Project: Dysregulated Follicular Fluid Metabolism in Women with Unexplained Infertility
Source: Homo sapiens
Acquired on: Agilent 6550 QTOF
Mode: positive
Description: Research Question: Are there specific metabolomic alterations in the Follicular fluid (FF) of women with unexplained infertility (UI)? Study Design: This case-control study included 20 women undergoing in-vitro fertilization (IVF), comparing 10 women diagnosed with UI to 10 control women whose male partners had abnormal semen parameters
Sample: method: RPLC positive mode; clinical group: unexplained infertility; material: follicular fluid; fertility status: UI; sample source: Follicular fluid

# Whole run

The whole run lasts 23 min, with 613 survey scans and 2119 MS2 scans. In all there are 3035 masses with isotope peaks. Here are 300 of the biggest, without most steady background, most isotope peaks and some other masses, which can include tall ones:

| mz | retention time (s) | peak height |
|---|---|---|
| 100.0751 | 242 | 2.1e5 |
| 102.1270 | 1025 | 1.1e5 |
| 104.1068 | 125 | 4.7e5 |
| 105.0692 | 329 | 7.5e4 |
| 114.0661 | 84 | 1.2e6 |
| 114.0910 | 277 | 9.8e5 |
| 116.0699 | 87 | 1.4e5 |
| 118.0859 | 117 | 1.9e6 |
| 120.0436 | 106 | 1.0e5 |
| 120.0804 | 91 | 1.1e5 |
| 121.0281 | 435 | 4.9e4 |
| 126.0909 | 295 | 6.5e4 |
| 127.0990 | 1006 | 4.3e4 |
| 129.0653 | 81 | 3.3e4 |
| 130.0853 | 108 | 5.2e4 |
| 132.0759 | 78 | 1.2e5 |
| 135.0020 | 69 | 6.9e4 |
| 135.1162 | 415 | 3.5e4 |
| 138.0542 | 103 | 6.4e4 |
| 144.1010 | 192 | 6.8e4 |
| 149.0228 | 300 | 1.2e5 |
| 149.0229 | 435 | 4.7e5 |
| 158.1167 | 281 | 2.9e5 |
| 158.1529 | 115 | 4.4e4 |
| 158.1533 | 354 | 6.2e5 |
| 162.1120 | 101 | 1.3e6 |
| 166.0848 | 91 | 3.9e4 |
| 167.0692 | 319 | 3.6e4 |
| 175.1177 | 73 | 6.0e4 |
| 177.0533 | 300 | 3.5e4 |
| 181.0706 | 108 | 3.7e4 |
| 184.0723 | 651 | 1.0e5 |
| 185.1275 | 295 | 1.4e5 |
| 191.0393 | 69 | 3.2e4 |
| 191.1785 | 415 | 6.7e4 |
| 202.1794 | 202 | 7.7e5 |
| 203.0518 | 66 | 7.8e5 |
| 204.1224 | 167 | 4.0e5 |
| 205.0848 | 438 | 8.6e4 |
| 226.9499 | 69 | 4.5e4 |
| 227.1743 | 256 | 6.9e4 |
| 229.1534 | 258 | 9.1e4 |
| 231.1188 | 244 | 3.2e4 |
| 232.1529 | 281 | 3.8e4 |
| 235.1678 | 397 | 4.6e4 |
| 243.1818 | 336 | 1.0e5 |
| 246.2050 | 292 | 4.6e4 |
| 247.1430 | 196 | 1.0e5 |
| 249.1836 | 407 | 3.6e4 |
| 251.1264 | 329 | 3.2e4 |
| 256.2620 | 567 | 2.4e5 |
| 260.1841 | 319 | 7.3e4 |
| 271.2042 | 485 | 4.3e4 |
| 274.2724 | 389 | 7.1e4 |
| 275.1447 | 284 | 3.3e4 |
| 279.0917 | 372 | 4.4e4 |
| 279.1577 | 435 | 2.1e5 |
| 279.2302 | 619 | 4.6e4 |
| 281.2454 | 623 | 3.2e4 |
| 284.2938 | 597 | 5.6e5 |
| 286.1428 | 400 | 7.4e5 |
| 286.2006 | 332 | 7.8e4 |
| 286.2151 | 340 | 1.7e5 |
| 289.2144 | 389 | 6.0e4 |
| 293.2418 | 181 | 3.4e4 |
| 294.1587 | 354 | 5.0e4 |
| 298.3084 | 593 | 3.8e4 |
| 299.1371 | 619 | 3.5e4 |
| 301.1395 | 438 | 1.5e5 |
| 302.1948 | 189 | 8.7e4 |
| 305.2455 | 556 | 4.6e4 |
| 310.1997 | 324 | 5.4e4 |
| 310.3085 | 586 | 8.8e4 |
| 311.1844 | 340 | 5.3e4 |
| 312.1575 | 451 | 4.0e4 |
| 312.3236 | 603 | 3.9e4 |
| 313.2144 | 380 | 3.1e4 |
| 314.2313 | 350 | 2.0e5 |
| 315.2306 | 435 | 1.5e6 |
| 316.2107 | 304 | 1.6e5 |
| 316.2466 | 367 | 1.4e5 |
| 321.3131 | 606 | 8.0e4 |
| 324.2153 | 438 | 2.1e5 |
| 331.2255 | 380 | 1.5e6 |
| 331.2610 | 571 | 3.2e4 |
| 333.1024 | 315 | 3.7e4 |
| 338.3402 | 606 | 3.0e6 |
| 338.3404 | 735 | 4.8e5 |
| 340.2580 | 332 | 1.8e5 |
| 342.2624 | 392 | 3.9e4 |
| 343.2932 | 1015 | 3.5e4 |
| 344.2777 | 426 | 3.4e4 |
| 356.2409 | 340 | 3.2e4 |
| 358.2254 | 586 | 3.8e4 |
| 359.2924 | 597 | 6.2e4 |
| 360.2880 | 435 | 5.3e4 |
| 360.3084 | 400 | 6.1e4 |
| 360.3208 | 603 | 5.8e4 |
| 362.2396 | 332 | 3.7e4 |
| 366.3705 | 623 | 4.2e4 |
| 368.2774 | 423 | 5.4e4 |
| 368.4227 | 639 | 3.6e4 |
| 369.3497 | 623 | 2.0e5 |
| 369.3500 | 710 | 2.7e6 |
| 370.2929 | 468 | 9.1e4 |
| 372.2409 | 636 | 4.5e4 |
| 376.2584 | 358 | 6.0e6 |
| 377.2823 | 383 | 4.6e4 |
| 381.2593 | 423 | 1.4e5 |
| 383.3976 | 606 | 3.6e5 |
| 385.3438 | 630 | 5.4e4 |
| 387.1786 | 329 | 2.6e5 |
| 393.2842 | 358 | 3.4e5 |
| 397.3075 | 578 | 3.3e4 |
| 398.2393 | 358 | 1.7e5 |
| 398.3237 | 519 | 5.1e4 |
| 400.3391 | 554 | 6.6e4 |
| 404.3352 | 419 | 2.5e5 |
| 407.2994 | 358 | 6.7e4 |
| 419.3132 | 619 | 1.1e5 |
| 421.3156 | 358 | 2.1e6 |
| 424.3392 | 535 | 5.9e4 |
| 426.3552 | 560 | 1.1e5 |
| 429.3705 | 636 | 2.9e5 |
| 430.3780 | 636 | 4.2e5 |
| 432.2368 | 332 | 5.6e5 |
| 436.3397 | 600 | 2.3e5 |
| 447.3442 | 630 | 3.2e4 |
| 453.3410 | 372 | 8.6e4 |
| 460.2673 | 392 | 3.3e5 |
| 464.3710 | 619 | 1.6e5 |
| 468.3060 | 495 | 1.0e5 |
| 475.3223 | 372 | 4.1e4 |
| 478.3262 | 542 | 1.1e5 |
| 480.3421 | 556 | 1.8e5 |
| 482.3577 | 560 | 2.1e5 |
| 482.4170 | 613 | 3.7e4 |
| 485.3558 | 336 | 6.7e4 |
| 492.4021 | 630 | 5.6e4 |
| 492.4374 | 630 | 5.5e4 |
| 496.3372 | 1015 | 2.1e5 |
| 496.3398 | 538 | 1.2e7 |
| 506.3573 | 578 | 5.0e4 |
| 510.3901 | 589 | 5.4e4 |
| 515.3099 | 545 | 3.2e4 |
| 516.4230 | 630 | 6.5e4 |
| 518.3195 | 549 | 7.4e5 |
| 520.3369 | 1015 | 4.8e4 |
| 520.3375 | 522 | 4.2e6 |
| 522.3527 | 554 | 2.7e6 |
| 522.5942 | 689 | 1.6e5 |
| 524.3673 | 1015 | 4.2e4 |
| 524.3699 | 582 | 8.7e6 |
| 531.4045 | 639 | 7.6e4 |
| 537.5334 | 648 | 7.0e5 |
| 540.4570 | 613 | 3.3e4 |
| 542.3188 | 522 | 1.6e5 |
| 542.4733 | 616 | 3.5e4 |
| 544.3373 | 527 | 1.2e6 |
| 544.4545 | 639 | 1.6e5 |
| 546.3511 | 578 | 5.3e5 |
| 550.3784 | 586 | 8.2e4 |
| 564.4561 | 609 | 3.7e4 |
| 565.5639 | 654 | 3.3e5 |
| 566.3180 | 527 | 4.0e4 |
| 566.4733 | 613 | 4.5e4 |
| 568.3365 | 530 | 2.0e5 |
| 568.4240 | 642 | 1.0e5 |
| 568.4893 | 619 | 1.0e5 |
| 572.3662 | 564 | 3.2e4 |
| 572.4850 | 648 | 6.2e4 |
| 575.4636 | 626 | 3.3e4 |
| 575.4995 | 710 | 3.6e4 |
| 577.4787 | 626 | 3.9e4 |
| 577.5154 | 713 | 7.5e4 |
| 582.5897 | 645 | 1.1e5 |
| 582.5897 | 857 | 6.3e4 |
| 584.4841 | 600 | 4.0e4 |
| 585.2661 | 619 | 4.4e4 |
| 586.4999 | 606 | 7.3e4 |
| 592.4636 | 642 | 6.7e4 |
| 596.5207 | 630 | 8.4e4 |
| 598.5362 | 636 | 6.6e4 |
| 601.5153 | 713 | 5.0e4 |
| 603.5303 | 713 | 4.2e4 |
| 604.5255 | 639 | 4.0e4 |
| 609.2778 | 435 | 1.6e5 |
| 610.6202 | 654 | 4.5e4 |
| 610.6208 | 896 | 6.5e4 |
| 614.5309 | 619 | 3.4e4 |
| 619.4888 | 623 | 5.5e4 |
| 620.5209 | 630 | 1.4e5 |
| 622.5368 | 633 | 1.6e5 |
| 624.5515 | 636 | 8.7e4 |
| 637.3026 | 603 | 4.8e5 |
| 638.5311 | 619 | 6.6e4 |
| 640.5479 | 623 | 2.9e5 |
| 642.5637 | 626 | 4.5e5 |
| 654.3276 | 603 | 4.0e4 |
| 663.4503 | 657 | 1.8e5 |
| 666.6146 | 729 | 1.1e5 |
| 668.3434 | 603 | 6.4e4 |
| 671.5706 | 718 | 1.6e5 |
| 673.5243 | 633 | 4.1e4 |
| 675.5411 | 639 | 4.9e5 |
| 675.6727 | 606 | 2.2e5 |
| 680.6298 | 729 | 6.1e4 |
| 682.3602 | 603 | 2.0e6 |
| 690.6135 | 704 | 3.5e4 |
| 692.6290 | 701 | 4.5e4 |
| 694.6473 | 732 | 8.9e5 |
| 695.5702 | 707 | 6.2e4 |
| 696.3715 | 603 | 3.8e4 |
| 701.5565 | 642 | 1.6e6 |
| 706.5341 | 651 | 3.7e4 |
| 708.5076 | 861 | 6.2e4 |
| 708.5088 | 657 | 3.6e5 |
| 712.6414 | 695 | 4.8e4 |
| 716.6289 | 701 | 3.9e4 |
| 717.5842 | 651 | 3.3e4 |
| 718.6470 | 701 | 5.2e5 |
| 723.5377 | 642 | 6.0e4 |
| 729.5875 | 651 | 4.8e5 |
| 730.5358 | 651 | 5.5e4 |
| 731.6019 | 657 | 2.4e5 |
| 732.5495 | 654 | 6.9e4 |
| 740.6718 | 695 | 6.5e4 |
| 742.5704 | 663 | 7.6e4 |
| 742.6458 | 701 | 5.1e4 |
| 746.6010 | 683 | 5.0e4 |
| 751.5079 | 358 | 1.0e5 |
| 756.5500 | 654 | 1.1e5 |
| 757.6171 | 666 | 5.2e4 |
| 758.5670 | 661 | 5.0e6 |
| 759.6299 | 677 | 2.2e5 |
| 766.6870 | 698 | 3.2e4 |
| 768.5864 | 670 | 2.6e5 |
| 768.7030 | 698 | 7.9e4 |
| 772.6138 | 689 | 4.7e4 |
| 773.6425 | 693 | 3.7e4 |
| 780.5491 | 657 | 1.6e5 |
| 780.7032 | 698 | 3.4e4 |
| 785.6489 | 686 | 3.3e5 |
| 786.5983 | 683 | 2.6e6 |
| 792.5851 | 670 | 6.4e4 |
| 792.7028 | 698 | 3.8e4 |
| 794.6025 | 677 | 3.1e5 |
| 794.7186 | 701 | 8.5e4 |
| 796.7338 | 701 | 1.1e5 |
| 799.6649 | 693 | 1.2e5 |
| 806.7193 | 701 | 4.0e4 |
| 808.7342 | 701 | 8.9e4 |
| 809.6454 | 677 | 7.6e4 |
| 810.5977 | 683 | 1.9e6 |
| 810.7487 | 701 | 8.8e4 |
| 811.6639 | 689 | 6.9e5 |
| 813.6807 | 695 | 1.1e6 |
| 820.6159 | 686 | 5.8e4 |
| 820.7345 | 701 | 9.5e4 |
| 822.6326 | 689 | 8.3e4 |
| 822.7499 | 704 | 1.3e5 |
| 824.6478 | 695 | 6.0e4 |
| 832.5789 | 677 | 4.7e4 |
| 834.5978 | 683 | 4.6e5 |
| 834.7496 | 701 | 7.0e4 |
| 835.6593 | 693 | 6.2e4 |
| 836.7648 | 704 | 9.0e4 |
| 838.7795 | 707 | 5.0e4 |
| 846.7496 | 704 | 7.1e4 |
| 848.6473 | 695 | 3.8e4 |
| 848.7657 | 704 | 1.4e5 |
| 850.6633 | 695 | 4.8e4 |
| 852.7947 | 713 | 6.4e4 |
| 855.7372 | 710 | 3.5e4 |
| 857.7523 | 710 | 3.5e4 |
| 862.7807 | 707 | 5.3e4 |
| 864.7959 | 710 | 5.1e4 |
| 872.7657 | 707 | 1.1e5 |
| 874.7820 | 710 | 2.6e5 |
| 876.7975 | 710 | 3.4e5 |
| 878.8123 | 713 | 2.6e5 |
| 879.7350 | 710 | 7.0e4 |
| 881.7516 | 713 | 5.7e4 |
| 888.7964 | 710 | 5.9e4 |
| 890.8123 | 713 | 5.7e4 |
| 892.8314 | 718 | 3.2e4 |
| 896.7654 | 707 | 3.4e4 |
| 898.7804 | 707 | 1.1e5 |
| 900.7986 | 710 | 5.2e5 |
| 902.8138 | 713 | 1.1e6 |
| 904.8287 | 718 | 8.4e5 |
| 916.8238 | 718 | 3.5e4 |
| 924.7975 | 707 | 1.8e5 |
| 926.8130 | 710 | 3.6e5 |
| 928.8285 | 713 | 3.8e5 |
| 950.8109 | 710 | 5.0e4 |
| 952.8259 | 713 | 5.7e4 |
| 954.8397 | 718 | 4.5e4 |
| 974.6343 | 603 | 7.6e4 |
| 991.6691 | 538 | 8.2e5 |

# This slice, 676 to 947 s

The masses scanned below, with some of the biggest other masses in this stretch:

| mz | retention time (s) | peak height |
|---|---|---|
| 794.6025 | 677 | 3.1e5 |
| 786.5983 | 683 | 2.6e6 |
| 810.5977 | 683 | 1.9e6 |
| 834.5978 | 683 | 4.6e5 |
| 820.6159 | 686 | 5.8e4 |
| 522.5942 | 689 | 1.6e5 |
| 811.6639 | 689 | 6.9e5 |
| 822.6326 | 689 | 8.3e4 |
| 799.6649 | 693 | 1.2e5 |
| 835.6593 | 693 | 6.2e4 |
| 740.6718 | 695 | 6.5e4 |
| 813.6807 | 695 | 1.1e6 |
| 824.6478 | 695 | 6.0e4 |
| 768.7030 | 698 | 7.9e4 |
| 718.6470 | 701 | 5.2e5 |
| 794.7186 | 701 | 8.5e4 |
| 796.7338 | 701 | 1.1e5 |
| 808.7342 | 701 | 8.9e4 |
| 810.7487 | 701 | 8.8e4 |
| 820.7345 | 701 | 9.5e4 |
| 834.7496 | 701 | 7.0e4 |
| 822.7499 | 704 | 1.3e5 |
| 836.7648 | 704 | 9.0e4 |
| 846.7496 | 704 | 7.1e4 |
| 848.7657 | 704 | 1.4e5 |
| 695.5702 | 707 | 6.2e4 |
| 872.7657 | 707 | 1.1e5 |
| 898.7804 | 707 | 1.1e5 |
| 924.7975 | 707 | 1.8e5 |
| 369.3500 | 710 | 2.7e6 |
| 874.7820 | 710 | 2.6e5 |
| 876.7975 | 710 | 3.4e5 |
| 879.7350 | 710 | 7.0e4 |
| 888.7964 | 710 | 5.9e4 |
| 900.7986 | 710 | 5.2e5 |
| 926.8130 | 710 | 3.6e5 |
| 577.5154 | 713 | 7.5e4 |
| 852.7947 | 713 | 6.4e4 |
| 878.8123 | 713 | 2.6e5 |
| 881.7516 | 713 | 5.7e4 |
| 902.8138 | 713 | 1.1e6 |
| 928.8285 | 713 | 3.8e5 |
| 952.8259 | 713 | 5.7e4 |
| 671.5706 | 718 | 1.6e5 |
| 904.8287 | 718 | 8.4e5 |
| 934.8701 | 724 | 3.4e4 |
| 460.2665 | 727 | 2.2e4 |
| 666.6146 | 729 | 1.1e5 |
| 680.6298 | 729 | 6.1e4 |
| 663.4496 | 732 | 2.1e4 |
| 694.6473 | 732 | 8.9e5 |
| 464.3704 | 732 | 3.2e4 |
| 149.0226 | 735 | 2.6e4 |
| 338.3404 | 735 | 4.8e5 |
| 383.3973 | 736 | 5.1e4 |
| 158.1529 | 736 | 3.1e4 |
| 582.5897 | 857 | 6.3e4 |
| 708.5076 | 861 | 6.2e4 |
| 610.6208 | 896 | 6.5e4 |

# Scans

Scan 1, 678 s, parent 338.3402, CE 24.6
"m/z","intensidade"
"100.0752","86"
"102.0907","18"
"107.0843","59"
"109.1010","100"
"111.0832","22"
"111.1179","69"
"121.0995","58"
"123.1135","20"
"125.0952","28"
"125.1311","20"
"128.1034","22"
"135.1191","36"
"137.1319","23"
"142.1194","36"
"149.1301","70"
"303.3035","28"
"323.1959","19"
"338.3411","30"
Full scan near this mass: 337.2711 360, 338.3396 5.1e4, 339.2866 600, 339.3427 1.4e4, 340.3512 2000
Tentative composition C22H44NO+. The call may need more than this one scan.

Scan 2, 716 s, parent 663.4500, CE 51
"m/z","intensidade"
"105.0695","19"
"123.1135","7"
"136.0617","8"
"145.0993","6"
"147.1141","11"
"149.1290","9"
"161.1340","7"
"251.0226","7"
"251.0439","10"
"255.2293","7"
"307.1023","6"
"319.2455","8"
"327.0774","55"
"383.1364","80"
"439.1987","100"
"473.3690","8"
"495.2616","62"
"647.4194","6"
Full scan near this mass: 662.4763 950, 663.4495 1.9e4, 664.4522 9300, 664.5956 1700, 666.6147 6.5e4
Tentative composition C42H64O4P+. The call may need more than this one scan. Much of the strong signal is not assigned to this ion.

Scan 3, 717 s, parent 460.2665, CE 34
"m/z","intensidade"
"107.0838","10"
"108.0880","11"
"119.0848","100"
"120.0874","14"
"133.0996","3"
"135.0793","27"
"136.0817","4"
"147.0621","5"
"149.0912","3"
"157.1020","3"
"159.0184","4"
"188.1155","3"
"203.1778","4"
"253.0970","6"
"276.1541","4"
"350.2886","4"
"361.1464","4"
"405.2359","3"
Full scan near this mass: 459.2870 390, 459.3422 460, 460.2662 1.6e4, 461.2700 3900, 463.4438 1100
Composition C26H38NO6+; not identified further.
Annotated peaks:
m/z 119.0848 C9H11+
m/z 135.0793 C9H11O+
m/z 203.1778 C15H23+

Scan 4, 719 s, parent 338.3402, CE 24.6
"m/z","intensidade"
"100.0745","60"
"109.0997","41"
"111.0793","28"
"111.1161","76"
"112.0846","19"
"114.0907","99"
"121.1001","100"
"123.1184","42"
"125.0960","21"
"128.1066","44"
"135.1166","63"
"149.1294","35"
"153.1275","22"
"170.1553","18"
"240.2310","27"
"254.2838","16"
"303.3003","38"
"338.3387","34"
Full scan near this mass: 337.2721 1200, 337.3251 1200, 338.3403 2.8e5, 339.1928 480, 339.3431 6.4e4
C22H44NO+; most likely C22H43NO as [M+H]+. No structure assigned. Likely class: Fatty Acyls.
Annotated peaks:
m/z 100.0745 C5H10NO+
m/z 109.0997 C8H13+
m/z 111.0793 C7H11O+
m/z 111.1161 C8H15+
m/z 114.0907 C6H12NO+
m/z 121.1001 C9H13+
m/z 125.0960 C8H13O+
m/z 128.1066 C7H14NO+
m/z 135.1166 C10H15+
m/z 240.2310 C15H30NO+
m/z 338.3387 C22H44NO+ precursor

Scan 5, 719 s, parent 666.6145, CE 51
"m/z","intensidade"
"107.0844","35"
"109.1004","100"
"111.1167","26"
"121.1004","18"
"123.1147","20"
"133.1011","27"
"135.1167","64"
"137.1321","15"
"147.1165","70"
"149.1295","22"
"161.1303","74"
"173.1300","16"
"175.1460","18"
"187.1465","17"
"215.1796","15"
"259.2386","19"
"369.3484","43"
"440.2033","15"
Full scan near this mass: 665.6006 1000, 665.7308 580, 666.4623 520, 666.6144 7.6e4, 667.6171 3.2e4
Probably CE 18:2, C45H76O2, as [M+NH4]+.
Annotated peaks:
m/z 107.0844 C8H11+
m/z 109.1004 C8H13+
m/z 111.1167 C8H15+
m/z 121.1004 C9H13+
m/z 133.1011 C10H13+
m/z 135.1167 C10H15+
m/z 137.1321 C10H17+
m/z 147.1165 C11H15+
m/z 187.1465 C14H19+
m/z 369.3484 C27H45+

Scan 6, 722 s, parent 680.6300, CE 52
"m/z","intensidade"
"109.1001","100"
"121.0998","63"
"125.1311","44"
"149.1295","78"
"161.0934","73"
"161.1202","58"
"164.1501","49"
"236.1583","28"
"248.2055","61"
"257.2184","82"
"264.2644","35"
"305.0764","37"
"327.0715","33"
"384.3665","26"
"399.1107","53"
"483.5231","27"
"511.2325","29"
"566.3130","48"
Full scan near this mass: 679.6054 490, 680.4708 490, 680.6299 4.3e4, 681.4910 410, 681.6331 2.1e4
Tentative composition C46H82NO2+. Much of the strong signal is not assigned to this ion.

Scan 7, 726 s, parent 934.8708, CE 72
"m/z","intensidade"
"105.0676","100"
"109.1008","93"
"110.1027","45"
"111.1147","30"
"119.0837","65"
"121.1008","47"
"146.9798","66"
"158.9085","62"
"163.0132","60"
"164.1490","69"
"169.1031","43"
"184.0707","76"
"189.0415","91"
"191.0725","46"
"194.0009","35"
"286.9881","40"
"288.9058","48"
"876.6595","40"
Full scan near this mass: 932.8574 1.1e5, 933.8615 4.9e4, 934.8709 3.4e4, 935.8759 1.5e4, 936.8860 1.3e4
By mass alone: 121.1008 C9H13+, 109.1008 C8H13+. No formula scored well. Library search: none.

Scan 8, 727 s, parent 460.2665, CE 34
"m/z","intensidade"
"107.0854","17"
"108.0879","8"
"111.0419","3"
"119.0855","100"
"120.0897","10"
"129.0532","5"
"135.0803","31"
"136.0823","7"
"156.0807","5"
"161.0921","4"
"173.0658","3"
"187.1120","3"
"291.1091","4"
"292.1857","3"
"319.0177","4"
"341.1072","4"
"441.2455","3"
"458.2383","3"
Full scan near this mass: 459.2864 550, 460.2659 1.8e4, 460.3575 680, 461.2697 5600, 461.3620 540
Tentative composition C26H38NO6+.
Annotated peaks:
m/z 107.0854 C8H11+
m/z 119.0855 C9H11+
m/z 129.0532 C6H9O3+
m/z 135.0803 C9H11O+
m/z 156.0807 C11H10N+

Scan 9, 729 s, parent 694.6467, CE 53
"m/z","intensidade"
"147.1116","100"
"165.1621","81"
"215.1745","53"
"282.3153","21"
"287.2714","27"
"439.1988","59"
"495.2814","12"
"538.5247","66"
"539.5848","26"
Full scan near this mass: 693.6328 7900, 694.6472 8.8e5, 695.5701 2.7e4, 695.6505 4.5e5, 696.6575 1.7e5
Tentative composition C47H84NO2+. Much of the strong signal is not assigned to this ion.

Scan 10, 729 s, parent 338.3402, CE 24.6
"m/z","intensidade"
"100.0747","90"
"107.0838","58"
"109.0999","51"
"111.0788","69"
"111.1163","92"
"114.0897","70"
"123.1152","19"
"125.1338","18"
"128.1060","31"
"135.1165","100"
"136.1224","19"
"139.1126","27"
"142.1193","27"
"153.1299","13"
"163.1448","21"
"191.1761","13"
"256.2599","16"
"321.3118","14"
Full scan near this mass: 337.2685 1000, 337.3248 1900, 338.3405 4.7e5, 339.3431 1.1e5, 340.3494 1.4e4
Tentative composition C22H44NO+. The call may need more than this one scan.
Annotated peaks:
m/z 100.0747 C5H10NO+
m/z 109.0999 C8H13+
m/z 111.0788 C7H11O+
m/z 111.1163 C8H15+
m/z 114.0897 C6H12NO+
m/z 123.1152 C9H15+
m/z 128.1060 C7H14NO+
m/z 135.1165 C10H15+

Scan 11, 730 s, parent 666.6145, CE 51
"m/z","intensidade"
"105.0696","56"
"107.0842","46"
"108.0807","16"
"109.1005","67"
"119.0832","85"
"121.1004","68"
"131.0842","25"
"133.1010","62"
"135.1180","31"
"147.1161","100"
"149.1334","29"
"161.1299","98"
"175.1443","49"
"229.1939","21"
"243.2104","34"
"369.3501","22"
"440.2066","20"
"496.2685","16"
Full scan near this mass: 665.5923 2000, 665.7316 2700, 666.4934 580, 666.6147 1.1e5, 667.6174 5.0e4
Probably CE 18:2, C45H76O2, as [M+NH4]+.
Annotated peaks:
m/z 105.0696 C8H9+
m/z 107.0842 C8H11+
m/z 109.1005 C8H13+
m/z 121.1004 C9H13+
m/z 131.0842 C10H11+
m/z 133.1010 C10H13+
m/z 147.1161 C11H15+
m/z 229.1939 C17H25+
m/z 369.3501 C27H45+

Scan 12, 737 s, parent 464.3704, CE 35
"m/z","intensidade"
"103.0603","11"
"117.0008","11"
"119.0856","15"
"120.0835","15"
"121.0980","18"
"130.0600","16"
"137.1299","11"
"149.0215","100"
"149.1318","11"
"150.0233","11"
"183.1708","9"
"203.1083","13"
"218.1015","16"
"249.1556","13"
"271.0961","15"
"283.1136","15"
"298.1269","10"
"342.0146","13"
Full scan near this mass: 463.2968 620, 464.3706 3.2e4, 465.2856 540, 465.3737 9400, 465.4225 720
Tentative composition C28H50NO4+. Much of the strong signal is not assigned to this ion.

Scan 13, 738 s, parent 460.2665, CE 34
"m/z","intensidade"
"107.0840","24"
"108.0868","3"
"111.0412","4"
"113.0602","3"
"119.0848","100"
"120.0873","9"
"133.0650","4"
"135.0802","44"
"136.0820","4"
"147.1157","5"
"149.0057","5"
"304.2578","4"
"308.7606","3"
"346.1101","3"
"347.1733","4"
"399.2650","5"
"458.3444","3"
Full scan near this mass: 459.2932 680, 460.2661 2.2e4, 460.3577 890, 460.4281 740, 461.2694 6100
Composition C26H38NO6+; not identified further. A better scan would help confirm this.
Annotated peaks:
m/z 107.0840 C8H11+
m/z 119.0848 C9H11+
m/z 135.0802 C9H11O+
m/z 147.1157 C11H15+

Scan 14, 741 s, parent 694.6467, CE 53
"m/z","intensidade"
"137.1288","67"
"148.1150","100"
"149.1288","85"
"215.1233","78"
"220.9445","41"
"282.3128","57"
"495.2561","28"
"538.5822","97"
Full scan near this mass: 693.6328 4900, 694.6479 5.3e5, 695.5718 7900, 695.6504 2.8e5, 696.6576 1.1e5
Tentative composition C47H84NO2+. Much of the strong signal is not assigned to this ion.

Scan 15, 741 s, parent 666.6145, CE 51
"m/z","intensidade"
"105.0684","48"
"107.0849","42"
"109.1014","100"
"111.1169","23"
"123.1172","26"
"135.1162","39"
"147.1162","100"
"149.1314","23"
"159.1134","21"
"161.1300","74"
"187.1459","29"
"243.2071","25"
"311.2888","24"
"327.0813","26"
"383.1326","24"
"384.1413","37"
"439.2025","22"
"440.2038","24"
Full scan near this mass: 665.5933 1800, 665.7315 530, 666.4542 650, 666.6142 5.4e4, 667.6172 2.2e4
By mass alone: 149.1314 C11H17+, 147.1162 C11H15+, 135.1162 C10H15+, 107.0849 C8H11+. No formula scored well. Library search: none.

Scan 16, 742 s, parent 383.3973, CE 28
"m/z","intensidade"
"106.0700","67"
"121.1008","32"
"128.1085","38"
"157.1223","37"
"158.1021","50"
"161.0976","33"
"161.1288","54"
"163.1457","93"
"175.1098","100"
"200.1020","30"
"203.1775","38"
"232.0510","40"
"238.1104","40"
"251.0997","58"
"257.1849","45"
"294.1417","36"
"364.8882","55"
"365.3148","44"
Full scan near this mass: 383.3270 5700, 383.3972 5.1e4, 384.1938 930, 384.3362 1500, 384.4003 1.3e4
By mass alone: 121.1008 C9H13+. No formula scored well. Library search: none.

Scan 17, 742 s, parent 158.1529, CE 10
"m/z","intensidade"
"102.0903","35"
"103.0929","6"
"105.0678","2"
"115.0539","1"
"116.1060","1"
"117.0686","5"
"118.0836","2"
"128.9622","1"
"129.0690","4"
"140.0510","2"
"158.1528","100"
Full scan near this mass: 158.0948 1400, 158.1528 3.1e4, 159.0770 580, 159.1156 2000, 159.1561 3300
Tentative composition C9H20NO+. The call may need more than this one scan.
Annotated peaks:
m/z 102.0903 C5H12NO+
m/z 158.1528 C9H20NO+ precursor

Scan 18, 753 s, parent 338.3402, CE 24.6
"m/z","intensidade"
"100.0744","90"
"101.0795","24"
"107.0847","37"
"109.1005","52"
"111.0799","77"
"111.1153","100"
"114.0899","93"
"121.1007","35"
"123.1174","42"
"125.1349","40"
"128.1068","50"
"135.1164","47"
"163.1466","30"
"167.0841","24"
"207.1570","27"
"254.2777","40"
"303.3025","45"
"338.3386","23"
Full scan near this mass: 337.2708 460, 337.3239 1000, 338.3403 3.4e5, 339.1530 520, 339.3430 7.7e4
C22H44NO+; most likely C22H43NO as [M+H]+. No structure assigned. Likely class: Fatty Acyls.
Annotated peaks:
m/z 100.0744 C5H10NO+
m/z 107.0847 C8H11+
m/z 109.1005 C8H13+
m/z 111.0799 C7H11O+
m/z 111.1153 C8H15+
m/z 114.0899 C6H12NO+
m/z 121.1007 C9H13+
m/z 128.1068 C7H14NO+
m/z 135.1164 C10H15+
m/z 163.1466 C12H19+
m/z 303.3025 C22H39+
m/z 338.3386 C22H44NO+ precursor

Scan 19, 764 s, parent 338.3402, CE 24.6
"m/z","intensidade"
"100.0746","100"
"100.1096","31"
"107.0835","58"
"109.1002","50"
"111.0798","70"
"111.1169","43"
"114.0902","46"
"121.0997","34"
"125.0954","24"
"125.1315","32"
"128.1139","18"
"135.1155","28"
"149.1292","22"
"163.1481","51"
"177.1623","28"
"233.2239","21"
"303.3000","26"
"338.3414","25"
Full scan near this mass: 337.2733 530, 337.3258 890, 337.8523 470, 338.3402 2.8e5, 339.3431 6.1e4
C22H44NO+; most likely C22H43NO as [M+H]+. No structure assigned. Likely class: Fatty Acyls.
Annotated peaks:
m/z 100.0746 C5H10NO+
m/z 109.1002 C8H13+
m/z 111.0798 C7H11O+
m/z 111.1169 C8H15+
m/z 114.0902 C6H12NO+
m/z 121.0997 C9H13+
m/z 125.0954 C8H13O+
m/z 125.1315 C9H17+
m/z 135.1155 C10H15+
m/z 163.1481 C12H19+
m/z 177.1623 C13H21+
m/z 338.3414 C22H44NO+ precursor

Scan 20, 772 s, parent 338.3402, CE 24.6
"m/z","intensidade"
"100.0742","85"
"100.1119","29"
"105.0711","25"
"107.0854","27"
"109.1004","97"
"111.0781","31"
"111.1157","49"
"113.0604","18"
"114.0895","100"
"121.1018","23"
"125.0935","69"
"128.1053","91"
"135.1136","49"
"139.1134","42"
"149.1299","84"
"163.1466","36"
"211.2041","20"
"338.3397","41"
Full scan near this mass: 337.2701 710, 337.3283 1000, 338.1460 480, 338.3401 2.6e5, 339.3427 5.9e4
Composition C22H44NO+; not identified further. A better scan would help confirm this.

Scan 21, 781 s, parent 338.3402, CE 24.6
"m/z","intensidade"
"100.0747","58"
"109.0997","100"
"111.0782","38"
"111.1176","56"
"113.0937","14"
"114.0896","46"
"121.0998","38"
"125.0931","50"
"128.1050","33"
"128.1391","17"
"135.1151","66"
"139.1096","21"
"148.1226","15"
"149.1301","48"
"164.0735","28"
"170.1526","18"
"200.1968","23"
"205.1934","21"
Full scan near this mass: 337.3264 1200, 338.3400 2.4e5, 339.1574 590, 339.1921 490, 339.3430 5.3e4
Tentative composition C22H44NO+. The call may need more than this one scan. Much of the strong signal is not assigned to this ion.

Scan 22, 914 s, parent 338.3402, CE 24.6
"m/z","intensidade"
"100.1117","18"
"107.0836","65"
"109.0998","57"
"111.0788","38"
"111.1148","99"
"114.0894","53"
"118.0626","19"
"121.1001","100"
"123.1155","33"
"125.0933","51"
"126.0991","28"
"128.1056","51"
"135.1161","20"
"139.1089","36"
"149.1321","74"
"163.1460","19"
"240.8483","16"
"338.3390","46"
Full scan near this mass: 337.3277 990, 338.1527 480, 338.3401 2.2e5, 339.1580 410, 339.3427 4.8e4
Composition C22H44NO+; not identified further. A better scan would help confirm this.

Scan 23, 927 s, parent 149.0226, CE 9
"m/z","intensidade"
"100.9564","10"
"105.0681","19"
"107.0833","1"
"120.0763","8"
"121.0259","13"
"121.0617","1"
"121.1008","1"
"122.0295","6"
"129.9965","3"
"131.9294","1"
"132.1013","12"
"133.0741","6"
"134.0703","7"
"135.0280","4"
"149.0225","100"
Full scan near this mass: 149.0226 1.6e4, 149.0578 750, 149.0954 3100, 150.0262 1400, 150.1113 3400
Tentative composition C8H5O3+.

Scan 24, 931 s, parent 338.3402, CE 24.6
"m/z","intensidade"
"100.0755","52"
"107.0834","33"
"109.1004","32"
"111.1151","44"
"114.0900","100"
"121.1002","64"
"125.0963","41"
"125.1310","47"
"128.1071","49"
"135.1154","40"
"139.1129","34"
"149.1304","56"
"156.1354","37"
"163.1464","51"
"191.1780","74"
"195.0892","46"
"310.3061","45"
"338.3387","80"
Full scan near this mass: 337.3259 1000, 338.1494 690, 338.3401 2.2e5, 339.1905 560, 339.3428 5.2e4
Composition C22H44NO+; not identified further. A better scan would help confirm this.

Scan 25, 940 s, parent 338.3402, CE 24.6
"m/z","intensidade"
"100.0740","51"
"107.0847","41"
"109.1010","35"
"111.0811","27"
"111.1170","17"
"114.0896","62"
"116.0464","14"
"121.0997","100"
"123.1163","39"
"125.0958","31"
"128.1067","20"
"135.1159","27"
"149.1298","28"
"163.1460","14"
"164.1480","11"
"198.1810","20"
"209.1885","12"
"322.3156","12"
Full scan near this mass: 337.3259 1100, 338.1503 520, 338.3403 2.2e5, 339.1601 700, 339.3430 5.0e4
Tentative composition C22H44NO+. The call may need more than this one scan.
Annotated peaks:
m/z 107.0847 C8H11+
m/z 109.1010 C8H13+
m/z 111.1170 C8H15+
m/z 121.0997 C9H13+
m/z 123.1163 C9H15+
m/z 125.0958 C8H13O+
m/z 128.1067 C7H14NO+
m/z 135.1159 C10H15+
m/z 209.1885 C14H25O+

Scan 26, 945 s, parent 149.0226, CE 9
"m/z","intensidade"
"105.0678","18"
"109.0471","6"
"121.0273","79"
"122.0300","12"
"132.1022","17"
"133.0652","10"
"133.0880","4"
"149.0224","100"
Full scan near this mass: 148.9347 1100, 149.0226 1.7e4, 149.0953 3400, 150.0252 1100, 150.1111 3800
Tentative composition C8H5O3+. Possibly formed in the source.
Annotated peaks:
m/z 121.0273 C7H5O2+
m/z 149.0224 C8H5O3+ precursor

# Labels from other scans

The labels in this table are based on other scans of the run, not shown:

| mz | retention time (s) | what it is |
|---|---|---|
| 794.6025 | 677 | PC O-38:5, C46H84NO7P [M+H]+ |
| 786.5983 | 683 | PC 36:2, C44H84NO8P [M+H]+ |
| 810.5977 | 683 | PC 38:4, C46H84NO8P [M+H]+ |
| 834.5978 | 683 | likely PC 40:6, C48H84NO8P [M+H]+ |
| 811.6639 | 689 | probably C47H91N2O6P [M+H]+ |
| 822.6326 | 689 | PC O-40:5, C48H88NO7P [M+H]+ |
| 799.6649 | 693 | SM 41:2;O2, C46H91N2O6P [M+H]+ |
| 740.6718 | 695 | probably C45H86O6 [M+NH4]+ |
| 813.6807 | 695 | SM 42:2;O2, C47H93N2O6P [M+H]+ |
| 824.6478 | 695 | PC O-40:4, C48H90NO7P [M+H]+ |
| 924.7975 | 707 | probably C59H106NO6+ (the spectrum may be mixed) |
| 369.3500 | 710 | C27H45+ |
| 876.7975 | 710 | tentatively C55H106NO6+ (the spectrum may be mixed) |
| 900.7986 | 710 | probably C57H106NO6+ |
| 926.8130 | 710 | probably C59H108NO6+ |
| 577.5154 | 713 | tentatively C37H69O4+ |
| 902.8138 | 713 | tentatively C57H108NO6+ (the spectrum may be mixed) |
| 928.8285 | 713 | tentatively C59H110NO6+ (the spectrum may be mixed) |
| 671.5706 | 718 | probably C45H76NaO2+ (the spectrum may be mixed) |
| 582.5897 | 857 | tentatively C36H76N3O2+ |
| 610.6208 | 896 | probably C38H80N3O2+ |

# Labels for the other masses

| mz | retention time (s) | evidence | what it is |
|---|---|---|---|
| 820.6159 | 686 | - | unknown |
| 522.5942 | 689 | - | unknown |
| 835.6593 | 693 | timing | probably [M+Na]+ of the molecule that gives 813.6807 (SM 42:2;O2) |
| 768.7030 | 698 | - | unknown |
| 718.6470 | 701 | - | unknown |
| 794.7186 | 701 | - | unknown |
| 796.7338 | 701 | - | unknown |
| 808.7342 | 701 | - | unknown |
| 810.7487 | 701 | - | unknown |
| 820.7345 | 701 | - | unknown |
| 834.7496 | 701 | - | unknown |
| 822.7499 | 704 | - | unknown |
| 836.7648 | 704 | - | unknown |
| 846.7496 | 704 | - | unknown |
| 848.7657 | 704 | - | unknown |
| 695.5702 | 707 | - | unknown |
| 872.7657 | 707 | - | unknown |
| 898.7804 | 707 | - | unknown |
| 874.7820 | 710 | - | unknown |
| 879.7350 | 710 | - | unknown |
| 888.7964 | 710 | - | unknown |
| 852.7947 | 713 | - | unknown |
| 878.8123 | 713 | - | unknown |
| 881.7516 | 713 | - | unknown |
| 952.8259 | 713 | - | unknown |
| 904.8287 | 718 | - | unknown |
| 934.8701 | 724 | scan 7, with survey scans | probably an isotope peak of 933.8609 |
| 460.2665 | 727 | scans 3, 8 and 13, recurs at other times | C26H38NO6+ (perhaps background, or a peak's tail) |
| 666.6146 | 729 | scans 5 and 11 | likely CE 18:2, C45H76O2 [M+NH4]+ |
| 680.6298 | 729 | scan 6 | tentatively C46H82NO2+ (the spectrum may be mixed) |
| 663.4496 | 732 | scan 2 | tentatively C42H64O4P+ (the spectrum may be mixed) |
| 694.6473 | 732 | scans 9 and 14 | tentatively C47H84NO2+ (the spectrum may be mixed) |
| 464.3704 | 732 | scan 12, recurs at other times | tentatively C28H50NO4+ (the spectrum may be mixed) (perhaps background, or a peak's tail) |
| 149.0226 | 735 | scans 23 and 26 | tentatively C8H5O3+ |
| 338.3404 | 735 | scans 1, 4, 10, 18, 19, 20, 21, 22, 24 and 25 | probably C22H43NO [M+H]+ |
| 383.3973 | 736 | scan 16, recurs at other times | unknown (perhaps background, or a peak's tail) |
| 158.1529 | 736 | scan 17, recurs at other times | tentatively C9H20NO+ (perhaps background, or a peak's tail) |
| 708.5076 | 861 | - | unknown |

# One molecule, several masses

- At 695 s, 2 masses probably come from one molecule, SM 42:2;O2 (C47H93N2O6P): 813.6807 [M+H]+ and 835.6593 [M+Na]+.